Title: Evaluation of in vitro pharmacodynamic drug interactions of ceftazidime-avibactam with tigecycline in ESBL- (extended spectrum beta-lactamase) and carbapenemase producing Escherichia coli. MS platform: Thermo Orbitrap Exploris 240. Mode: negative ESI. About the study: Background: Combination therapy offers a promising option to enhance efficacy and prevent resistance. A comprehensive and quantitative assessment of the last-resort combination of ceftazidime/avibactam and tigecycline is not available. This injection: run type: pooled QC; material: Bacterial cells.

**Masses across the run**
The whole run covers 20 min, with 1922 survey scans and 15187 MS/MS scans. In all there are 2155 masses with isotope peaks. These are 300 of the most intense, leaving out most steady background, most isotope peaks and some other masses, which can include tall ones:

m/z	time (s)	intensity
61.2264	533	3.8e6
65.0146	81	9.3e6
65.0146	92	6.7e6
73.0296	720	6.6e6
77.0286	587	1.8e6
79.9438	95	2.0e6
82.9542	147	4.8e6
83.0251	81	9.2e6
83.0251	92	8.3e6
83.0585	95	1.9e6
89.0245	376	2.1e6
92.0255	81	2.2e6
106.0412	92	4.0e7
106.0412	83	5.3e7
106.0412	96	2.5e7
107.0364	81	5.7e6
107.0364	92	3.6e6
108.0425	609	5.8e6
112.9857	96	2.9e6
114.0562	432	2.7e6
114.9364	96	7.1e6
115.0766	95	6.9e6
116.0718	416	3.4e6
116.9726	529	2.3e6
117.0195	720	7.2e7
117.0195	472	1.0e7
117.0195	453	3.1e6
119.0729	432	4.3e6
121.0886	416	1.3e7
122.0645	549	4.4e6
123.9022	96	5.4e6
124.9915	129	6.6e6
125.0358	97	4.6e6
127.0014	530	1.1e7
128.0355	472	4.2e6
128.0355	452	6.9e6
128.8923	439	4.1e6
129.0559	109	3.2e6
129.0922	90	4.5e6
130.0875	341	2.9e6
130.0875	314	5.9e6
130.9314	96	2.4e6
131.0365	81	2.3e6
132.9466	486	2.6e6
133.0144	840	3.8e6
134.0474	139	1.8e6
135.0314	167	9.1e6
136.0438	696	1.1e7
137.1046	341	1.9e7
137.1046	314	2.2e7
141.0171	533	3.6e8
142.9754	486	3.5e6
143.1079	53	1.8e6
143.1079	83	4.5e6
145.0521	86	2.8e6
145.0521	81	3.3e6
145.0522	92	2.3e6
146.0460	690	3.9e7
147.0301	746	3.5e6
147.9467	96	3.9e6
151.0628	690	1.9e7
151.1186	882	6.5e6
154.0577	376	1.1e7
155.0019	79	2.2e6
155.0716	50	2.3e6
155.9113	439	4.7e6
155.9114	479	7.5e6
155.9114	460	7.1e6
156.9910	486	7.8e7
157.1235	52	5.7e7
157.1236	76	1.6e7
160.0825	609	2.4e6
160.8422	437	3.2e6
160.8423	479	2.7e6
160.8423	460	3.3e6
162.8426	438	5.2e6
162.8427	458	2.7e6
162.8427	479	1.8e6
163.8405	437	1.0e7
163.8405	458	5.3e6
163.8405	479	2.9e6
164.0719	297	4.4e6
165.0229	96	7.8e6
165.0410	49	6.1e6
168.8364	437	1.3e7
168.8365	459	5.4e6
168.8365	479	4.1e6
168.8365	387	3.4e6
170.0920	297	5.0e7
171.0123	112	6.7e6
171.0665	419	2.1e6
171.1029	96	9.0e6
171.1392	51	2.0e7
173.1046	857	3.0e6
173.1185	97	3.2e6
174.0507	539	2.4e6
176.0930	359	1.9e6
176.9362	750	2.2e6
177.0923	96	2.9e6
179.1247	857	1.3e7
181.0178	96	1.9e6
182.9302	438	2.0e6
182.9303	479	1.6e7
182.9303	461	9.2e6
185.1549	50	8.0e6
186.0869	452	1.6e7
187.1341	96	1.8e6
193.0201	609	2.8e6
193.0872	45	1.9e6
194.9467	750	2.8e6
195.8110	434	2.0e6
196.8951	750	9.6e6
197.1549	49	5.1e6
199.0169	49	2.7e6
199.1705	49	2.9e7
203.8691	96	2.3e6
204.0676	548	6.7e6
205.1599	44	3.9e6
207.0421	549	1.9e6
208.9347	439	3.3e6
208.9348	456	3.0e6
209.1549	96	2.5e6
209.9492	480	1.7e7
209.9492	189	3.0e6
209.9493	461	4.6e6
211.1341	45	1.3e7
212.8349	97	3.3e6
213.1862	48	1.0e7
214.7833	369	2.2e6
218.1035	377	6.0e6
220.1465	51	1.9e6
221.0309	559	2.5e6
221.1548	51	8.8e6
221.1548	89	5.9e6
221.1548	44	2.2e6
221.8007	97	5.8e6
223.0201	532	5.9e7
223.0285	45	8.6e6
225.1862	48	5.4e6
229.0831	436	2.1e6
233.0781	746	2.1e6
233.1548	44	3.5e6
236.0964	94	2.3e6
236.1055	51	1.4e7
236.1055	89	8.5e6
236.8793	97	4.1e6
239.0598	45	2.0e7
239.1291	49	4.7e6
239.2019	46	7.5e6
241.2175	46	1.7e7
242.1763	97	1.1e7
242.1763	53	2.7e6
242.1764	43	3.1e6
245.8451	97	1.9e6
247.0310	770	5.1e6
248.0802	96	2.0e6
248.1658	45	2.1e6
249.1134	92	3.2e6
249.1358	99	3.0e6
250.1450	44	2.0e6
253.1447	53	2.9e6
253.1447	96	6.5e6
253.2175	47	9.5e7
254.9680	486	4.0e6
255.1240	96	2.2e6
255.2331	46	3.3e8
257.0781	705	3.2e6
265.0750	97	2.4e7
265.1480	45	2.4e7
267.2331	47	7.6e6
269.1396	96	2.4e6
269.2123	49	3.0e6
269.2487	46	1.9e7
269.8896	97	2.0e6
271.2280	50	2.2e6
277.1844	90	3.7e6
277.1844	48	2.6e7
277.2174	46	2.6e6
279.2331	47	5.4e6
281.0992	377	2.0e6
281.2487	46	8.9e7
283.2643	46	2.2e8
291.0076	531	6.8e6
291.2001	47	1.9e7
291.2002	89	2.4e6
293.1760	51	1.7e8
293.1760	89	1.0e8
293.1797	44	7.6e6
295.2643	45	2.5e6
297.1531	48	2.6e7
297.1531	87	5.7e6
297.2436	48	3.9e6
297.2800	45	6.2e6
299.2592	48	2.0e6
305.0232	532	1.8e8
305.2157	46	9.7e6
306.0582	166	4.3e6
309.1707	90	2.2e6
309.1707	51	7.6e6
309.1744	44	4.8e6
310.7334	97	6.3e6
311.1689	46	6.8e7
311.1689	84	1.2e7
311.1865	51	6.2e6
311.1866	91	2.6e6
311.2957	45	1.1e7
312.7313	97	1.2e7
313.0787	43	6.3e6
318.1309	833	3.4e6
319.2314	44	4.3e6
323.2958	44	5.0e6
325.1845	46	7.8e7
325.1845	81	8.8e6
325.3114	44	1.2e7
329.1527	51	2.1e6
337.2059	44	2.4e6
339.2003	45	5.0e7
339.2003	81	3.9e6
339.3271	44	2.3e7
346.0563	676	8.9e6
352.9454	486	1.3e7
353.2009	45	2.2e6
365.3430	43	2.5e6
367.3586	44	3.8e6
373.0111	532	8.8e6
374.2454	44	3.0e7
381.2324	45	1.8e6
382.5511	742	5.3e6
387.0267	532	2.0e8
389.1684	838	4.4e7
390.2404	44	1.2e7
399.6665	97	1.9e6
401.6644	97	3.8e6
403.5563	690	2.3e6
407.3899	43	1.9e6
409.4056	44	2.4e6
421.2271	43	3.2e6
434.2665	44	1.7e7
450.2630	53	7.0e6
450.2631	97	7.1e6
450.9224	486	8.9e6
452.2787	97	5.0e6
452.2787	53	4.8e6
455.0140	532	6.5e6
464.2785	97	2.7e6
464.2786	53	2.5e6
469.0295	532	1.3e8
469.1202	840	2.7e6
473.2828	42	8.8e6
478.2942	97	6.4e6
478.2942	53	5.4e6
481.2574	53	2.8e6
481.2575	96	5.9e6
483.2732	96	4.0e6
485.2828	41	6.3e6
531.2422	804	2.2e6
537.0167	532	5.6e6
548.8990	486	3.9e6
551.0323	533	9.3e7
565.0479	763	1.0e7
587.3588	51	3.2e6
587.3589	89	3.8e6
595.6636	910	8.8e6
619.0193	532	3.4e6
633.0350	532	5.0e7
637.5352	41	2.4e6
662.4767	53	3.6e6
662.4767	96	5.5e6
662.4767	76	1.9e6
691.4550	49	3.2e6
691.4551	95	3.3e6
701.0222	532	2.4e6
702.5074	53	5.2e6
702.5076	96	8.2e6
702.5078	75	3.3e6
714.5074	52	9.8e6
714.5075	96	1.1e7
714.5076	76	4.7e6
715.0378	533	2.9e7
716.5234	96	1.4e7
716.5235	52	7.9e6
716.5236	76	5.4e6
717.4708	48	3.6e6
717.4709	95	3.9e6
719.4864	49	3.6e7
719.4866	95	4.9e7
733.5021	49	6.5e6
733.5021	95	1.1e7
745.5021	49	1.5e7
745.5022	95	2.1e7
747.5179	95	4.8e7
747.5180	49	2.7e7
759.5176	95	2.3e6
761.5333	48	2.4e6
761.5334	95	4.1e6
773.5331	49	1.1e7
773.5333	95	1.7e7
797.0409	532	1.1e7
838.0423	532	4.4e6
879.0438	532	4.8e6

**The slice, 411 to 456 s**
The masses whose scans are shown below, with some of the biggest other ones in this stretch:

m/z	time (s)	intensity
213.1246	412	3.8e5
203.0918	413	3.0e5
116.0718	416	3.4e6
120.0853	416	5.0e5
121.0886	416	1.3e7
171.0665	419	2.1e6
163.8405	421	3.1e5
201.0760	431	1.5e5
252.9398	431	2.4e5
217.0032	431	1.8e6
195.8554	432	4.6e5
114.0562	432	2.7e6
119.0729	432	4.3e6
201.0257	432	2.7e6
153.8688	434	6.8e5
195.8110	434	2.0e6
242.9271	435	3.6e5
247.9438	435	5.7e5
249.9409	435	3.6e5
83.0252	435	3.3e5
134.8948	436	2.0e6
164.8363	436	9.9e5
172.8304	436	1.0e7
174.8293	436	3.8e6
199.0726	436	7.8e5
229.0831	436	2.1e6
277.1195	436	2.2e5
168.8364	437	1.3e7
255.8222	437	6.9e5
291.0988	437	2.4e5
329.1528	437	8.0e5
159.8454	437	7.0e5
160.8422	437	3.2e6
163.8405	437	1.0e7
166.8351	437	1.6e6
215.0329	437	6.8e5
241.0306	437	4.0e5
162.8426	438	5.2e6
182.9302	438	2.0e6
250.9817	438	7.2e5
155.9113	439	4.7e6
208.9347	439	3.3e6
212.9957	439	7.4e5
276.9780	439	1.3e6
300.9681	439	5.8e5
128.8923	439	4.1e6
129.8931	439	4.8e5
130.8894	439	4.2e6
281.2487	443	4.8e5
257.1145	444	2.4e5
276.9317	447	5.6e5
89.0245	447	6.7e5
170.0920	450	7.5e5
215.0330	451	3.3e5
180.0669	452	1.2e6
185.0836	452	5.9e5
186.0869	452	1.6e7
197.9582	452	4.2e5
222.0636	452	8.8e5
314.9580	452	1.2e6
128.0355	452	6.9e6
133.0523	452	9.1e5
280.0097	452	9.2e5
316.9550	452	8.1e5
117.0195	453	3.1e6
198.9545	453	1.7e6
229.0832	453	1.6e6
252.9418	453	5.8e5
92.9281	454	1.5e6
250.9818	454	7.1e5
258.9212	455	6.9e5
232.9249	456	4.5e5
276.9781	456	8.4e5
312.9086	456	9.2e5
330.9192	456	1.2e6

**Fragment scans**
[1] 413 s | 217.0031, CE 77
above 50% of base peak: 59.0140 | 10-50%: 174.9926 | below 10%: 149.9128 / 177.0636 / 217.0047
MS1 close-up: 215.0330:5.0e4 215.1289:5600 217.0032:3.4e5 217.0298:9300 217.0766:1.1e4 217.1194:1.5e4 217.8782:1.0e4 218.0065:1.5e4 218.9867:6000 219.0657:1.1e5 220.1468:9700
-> Best ion formula, uncertain: C4H9O8S-. Another ion of the same compound would help confirm this. Estimated probability 0.69.
Assigned peaks: 217.0047 = precursor | 174.9926 = C2H7O7S- (C2H2O lost) | 59.0140 = C2H3O2- (C2H6O6S lost)

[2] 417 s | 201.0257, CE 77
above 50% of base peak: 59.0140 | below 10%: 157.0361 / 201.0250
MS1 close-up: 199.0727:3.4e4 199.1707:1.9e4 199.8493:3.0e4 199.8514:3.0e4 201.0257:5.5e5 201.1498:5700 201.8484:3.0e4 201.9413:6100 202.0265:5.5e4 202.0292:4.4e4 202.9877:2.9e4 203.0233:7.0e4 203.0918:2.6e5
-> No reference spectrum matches. Tentative formulas, best first: C5H13O4S2-, score 0.13.

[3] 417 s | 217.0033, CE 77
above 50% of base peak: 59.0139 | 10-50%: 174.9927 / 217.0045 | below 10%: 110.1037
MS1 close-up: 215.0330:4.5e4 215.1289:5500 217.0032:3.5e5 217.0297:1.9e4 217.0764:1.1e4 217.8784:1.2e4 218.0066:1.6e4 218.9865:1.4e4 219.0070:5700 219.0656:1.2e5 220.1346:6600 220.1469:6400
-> Best ion formula, uncertain: C4H9O8S-. Another ion of the same compound would help confirm this. Estimated probability 0.73.
Assigned peaks: 217.0045 = precursor | 174.9927 = C2H7O7S- (C2H2O lost) | 59.0139 = C2H3O2- (C2H6O6S lost)

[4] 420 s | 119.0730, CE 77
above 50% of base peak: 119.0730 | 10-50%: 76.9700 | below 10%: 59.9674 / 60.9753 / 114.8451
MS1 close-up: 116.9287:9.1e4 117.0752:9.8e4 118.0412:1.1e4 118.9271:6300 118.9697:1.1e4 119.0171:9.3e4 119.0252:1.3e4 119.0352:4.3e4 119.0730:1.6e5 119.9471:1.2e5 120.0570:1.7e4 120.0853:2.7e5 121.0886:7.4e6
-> Reads as inorganic or metal-containing ion. Estimated probability 0.80. The spectrum may be mixed.

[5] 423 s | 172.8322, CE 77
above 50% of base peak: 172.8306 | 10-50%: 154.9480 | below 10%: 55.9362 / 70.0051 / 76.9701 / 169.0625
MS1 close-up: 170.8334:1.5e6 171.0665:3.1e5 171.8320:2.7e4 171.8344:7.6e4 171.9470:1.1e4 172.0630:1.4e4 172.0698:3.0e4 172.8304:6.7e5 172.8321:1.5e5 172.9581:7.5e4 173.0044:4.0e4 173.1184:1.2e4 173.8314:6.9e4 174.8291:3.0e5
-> Reads as inorganic or metal-containing ion. Estimated probability 0.65.

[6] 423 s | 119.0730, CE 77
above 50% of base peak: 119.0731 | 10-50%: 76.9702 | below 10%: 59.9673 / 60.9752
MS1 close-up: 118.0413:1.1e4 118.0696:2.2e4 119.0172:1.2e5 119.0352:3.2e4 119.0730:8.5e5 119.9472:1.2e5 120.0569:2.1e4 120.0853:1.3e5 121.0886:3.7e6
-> Reads as inorganic or metal-containing ion. Estimated probability 0.80.

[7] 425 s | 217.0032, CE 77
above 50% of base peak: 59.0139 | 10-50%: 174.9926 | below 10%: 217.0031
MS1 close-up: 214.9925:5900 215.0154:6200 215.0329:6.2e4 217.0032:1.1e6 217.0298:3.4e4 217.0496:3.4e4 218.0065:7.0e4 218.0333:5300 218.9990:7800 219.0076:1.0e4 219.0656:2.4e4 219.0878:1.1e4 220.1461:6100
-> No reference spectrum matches. No formula scored well. Losses from the precursor: C2H2O to 174.9926.

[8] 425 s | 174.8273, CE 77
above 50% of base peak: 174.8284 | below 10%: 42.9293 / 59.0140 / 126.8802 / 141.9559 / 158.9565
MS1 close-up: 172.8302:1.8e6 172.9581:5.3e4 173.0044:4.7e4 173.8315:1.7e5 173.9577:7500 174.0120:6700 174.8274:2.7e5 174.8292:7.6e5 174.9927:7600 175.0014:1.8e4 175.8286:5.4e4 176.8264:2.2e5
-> Reads as inorganic or metal-containing ion. Estimated probability 0.65.

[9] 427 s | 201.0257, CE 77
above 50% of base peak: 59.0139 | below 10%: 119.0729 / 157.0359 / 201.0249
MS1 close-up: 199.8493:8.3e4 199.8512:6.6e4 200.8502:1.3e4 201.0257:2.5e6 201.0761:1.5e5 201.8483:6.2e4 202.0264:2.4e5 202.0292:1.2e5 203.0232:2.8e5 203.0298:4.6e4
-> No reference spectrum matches. Tentative formulas, best first: C5H13O4S2-, score 0.12.

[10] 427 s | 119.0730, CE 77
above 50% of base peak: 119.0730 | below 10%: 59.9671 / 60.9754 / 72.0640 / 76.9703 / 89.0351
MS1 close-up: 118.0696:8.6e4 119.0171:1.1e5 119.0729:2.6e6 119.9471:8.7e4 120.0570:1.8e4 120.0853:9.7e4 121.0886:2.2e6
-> Reads as inorganic or metal-containing ion. This scan alone may not settle the call. Estimated probability 0.78.

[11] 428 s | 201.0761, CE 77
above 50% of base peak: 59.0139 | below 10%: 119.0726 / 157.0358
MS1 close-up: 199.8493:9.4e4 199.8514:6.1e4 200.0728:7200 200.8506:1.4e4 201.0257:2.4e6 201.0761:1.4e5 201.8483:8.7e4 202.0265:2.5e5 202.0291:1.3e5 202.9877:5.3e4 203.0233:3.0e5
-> Best ion formula, uncertain: C9H13O5-. Estimated probability 0.60. The spectrum may be mixed.
Assigned peaks: 59.0139 = C2H3O2- (C7H10O3 lost)

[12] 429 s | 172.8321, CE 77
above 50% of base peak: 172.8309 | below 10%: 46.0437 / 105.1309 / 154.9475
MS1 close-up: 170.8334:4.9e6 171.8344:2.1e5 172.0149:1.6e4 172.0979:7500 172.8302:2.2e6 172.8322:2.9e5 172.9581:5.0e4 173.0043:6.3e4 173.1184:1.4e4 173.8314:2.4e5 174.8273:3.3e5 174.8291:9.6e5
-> Reads as inorganic or metal-containing ion. This scan alone may not settle the call. Estimated probability 0.78.

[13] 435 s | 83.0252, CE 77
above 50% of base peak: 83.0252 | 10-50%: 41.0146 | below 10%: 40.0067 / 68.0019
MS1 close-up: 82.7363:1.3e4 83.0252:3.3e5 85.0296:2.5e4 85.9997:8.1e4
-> Likely formula C3H4N2O ([M-H]-, ion C3H3N2O-). Estimated probability 0.99.
Chance of each structure for C3H4N2O [M-H]-: N-cyanoacetamide, CC(=O)NC#N (43%) | not listed (57%)
Assigned peaks: 83.0252 = precursor | 68.0019 = C2N2O-•

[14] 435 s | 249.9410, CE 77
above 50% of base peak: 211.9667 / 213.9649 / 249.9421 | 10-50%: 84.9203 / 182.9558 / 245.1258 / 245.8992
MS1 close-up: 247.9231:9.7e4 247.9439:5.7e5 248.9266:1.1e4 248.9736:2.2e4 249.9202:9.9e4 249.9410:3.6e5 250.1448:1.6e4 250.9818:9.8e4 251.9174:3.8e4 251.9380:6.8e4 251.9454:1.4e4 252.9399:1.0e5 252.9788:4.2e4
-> Reads as inorganic or metal-containing ion. Estimated probability 0.65.

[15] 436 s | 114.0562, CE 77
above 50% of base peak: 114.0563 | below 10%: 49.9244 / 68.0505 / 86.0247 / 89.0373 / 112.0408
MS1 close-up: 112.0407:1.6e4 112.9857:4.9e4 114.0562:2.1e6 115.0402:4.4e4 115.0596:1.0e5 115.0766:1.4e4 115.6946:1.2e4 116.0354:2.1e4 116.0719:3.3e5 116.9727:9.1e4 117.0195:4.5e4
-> Composition C5H8NO2-; not identified further. Estimated probability 1.00.
Assigned peaks: 114.0563 = precursor | 86.0247 = C3H4NO2- (C2H4 lost) | 68.0505 = C4H6N- (CH2O2 lost)

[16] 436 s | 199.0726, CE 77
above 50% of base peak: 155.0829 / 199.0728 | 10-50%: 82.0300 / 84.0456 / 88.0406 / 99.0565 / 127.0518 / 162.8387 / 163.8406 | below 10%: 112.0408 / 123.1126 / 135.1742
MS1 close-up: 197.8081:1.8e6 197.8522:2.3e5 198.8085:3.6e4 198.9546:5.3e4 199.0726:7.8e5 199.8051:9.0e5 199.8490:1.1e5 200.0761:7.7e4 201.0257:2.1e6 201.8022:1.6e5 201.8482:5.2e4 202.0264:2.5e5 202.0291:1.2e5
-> Likely 2-[[(2S)-5-oxopyrrolidine-2-carbonyl]amino]propanoic acid, CC(NC(=O)C1CCC(=O)N1)C(=O)O or a close isomer (C8H12N2O4, [M-H]-). Estimated probability 0.72. Likely class: Carboxylic acids and derivatives.
Assigned peaks: 199.0728 = precursor | 155.0829 = C7H11N2O2- (CO2 lost) | 127.0518 = C5H7N2O2- (C3H4O2 lost) | 112.0408 = C5H6NO2- (C3H5NO2 lost) | 99.0565 = C4H7N2O- (C4H4O3 lost) | 88.0406 = C3H6NO2- (C5H5NO2 lost) | 84.0456 = C4H6NO- (C4H5NO3 lost) | 82.0300 = C4H4NO- (C4H7NO3 lost)

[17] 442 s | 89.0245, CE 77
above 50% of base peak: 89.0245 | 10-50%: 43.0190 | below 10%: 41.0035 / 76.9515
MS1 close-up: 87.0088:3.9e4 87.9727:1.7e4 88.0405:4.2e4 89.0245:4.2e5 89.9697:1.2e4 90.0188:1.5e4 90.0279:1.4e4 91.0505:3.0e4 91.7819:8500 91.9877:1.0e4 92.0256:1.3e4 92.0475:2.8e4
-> Composition C3H5O3-; not identified further. Estimated probability 1.00.
Assigned peaks: 89.0245 = precursor | 43.0190 = C2H3O- (CH2O2 lost) | 41.0035 = C2HO- (CH4O2 lost)

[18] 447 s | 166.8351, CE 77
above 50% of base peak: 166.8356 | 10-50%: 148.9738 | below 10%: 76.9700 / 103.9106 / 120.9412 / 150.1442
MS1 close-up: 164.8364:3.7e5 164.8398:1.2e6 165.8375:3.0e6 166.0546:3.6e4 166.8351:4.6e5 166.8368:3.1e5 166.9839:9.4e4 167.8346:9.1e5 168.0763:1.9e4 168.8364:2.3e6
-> Reads as inorganic or metal-containing ion. Estimated probability 0.65.

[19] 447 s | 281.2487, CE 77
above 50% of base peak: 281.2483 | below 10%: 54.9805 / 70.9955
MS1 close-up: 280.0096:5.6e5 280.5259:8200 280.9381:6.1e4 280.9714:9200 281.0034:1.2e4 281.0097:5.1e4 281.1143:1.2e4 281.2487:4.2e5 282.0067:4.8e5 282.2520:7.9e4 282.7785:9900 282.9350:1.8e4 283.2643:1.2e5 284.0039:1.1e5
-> Composition C18H33O2-; not identified further. This scan alone may not settle the call.

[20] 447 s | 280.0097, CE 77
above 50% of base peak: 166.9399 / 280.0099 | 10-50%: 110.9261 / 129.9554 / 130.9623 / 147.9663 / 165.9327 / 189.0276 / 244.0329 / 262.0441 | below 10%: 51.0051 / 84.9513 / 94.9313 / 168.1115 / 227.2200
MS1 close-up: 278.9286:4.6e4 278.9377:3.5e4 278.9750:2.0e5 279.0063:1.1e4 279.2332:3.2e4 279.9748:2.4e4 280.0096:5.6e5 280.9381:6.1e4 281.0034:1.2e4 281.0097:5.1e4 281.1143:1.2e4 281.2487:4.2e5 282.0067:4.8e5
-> Reads as inorganic or metal-containing ion. Estimated probability 0.80.

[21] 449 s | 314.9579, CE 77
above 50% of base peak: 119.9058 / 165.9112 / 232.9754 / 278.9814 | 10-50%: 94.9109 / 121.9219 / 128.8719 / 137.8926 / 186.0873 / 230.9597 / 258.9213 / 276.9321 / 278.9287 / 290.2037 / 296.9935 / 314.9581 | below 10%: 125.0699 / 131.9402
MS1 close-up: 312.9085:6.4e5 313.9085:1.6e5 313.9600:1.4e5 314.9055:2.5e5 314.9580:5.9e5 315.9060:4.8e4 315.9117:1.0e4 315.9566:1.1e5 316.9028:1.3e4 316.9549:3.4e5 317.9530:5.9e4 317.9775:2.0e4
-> Reads as inorganic or metal-containing ion. Estimated probability 0.80.

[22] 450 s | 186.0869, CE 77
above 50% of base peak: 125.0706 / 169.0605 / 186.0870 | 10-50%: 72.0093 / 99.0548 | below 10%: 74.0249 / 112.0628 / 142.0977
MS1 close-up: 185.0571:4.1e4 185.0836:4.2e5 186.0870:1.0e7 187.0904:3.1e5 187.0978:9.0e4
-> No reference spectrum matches. No formula scored well. Losses from the precursor: NH3 to 169.0605.

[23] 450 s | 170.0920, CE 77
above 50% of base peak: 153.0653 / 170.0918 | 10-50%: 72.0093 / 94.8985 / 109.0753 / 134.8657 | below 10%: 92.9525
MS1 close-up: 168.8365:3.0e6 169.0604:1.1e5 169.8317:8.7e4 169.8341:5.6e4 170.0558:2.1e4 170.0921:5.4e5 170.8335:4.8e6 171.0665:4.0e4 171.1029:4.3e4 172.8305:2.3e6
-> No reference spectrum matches. No formula scored well. Losses from the precursor: NH3 to 153.0653.

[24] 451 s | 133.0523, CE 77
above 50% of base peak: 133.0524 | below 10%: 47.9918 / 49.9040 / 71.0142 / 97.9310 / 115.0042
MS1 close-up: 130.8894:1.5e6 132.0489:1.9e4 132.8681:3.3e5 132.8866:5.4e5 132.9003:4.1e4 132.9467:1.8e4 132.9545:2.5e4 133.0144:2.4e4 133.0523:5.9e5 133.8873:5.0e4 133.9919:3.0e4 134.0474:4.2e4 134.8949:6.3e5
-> Best ion formula, uncertain: C6H5N4-. The spectrum may be mixed.

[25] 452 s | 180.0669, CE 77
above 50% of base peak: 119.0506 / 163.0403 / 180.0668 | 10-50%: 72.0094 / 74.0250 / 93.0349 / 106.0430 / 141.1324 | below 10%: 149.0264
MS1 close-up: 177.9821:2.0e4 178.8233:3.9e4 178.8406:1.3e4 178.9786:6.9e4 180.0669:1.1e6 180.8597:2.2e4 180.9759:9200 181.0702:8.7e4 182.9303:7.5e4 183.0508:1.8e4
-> [M-H]- of Tyrosine (C9H11NO3); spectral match. NC(Cc1ccc(O)cc1)C(=O)O. (Carboxylic acids and derivatives).
Assigned peaks: 180.0668 = precursor | 163.0403 = C9H7O3- (NH3 lost) | 119.0506 = C8H7O- (CH3NO2 lost) | 106.0430 = C7H6O-• | 93.0349 = C6H5O- (C3H5NO2 lost) | 74.0250 = C2H4NO2- glycinate | 72.0094 = C2H2NO2- (C7H8O lost)

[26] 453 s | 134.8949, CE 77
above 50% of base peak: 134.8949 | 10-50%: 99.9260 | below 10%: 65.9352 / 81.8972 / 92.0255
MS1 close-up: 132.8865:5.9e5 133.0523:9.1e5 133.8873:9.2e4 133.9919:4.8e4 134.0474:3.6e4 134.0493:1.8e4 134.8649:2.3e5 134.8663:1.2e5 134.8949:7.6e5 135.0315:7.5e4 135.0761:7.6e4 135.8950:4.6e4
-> Reads as inorganic or metal-containing ion. Estimated probability 0.65.

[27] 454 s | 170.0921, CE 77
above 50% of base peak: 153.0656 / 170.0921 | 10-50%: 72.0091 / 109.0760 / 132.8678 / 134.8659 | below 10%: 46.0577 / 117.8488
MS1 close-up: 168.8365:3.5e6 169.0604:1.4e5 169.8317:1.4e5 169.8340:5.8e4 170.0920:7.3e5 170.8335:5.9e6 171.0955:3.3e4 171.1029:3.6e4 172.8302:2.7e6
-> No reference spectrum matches. No formula scored well. Losses from the precursor: NH3 to 153.0656.

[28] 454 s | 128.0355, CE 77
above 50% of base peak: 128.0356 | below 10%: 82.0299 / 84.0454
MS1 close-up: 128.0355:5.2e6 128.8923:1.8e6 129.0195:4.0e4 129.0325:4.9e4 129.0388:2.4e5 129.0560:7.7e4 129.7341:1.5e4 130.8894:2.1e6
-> Composition C5H6NO3-; not identified further. Estimated probability 1.00. Likely class: Carboxylic acids and derivatives.
Assigned peaks: 128.0356 = precursor | 84.0454 = C4H6NO- (CO2 lost) | 82.0299 = C4H4NO- (CH2O2 lost)

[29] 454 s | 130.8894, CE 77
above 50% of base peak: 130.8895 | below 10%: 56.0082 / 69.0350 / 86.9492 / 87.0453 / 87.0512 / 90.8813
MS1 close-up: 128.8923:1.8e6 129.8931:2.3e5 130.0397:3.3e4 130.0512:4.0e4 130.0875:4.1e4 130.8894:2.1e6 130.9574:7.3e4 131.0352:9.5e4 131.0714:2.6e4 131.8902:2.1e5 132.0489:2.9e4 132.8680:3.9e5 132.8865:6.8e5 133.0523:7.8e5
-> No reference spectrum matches. No formula scored well.

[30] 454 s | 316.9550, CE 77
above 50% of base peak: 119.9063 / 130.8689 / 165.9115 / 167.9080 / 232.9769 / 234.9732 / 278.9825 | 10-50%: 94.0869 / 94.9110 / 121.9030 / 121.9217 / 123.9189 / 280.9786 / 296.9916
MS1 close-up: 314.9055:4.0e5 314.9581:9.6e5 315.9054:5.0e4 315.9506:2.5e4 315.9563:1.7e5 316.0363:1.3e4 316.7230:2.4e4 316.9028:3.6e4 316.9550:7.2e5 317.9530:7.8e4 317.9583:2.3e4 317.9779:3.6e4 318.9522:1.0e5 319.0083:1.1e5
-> Reads as inorganic or metal-containing ion. Estimated probability 0.80.

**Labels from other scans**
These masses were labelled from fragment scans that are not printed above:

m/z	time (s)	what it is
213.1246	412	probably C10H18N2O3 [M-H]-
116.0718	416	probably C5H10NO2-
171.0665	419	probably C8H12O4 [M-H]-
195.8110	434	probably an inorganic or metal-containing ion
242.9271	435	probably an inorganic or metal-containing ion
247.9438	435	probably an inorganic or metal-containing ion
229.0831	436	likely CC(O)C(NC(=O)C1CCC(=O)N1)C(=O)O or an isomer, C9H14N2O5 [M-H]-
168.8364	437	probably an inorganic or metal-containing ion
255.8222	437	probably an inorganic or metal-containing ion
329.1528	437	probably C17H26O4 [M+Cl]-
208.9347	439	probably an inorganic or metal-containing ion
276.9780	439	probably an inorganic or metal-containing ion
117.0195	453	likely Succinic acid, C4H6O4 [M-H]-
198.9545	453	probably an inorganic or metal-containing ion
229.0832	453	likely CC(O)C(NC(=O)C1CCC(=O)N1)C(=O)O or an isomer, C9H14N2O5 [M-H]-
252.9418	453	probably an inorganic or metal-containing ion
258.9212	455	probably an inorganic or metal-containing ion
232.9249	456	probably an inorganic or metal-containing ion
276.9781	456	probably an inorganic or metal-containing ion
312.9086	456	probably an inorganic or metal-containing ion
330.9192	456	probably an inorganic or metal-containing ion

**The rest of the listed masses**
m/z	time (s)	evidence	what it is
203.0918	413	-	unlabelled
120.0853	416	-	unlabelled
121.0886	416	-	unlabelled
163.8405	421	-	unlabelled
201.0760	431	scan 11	tentatively C9H13O5- (the spectrum may be mixed)
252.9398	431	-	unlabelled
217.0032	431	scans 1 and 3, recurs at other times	tentatively C4H9O8S- (perhaps background, or a peak's tail)
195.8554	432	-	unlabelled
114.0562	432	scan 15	C5H8NO2-
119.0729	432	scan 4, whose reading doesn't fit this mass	unlabelled
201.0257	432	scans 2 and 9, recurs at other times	unlabelled (perhaps background, or a peak's tail)
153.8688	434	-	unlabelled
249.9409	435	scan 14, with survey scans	probably an isotope peak of 247.9438
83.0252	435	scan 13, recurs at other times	probably C3H4N2O [M-H]- (perhaps background, or a peak's tail)
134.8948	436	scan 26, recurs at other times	probably an inorganic or metal-containing ion (perhaps background, or a peak's tail)
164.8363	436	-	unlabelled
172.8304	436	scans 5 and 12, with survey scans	probably an isotope peak of 170.8334
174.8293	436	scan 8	probably an inorganic or metal-containing ion
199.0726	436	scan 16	likely 2-[[(2S)-5-oxopyrrolidine-2-carbonyl]amino]propanoic acid or an isomer, C8H12N2O4 [M-H]-
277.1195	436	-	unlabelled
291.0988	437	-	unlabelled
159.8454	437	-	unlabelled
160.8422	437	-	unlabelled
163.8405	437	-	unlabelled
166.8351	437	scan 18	probably an inorganic or metal-containing ion
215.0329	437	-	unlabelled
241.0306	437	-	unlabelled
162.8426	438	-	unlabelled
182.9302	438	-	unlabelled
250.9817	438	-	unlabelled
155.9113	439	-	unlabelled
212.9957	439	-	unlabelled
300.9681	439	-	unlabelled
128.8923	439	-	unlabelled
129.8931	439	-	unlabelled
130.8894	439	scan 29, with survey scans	probably an isotope peak of 128.8923
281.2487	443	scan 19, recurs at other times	probably C18H33O2- (perhaps background, or a peak's tail)
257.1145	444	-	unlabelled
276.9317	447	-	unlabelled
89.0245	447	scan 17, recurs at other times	C3H5O3- (perhaps background, or a peak's tail)
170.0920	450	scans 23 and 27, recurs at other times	unlabelled (perhaps background, or a peak's tail)
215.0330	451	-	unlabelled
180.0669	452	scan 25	putatively Tyrosine, C9H11NO3 [M-H]-
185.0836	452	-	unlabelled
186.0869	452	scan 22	unlabelled
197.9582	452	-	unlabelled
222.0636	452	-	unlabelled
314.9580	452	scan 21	probably an inorganic or metal-containing ion
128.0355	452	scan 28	C5H6NO3-
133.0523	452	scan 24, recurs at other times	tentatively C6H5N4- (the spectrum may be mixed) (perhaps background, or a peak's tail)
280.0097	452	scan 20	probably an inorganic or metal-containing ion
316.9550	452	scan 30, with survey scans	probably an isotope peak of 314.9580
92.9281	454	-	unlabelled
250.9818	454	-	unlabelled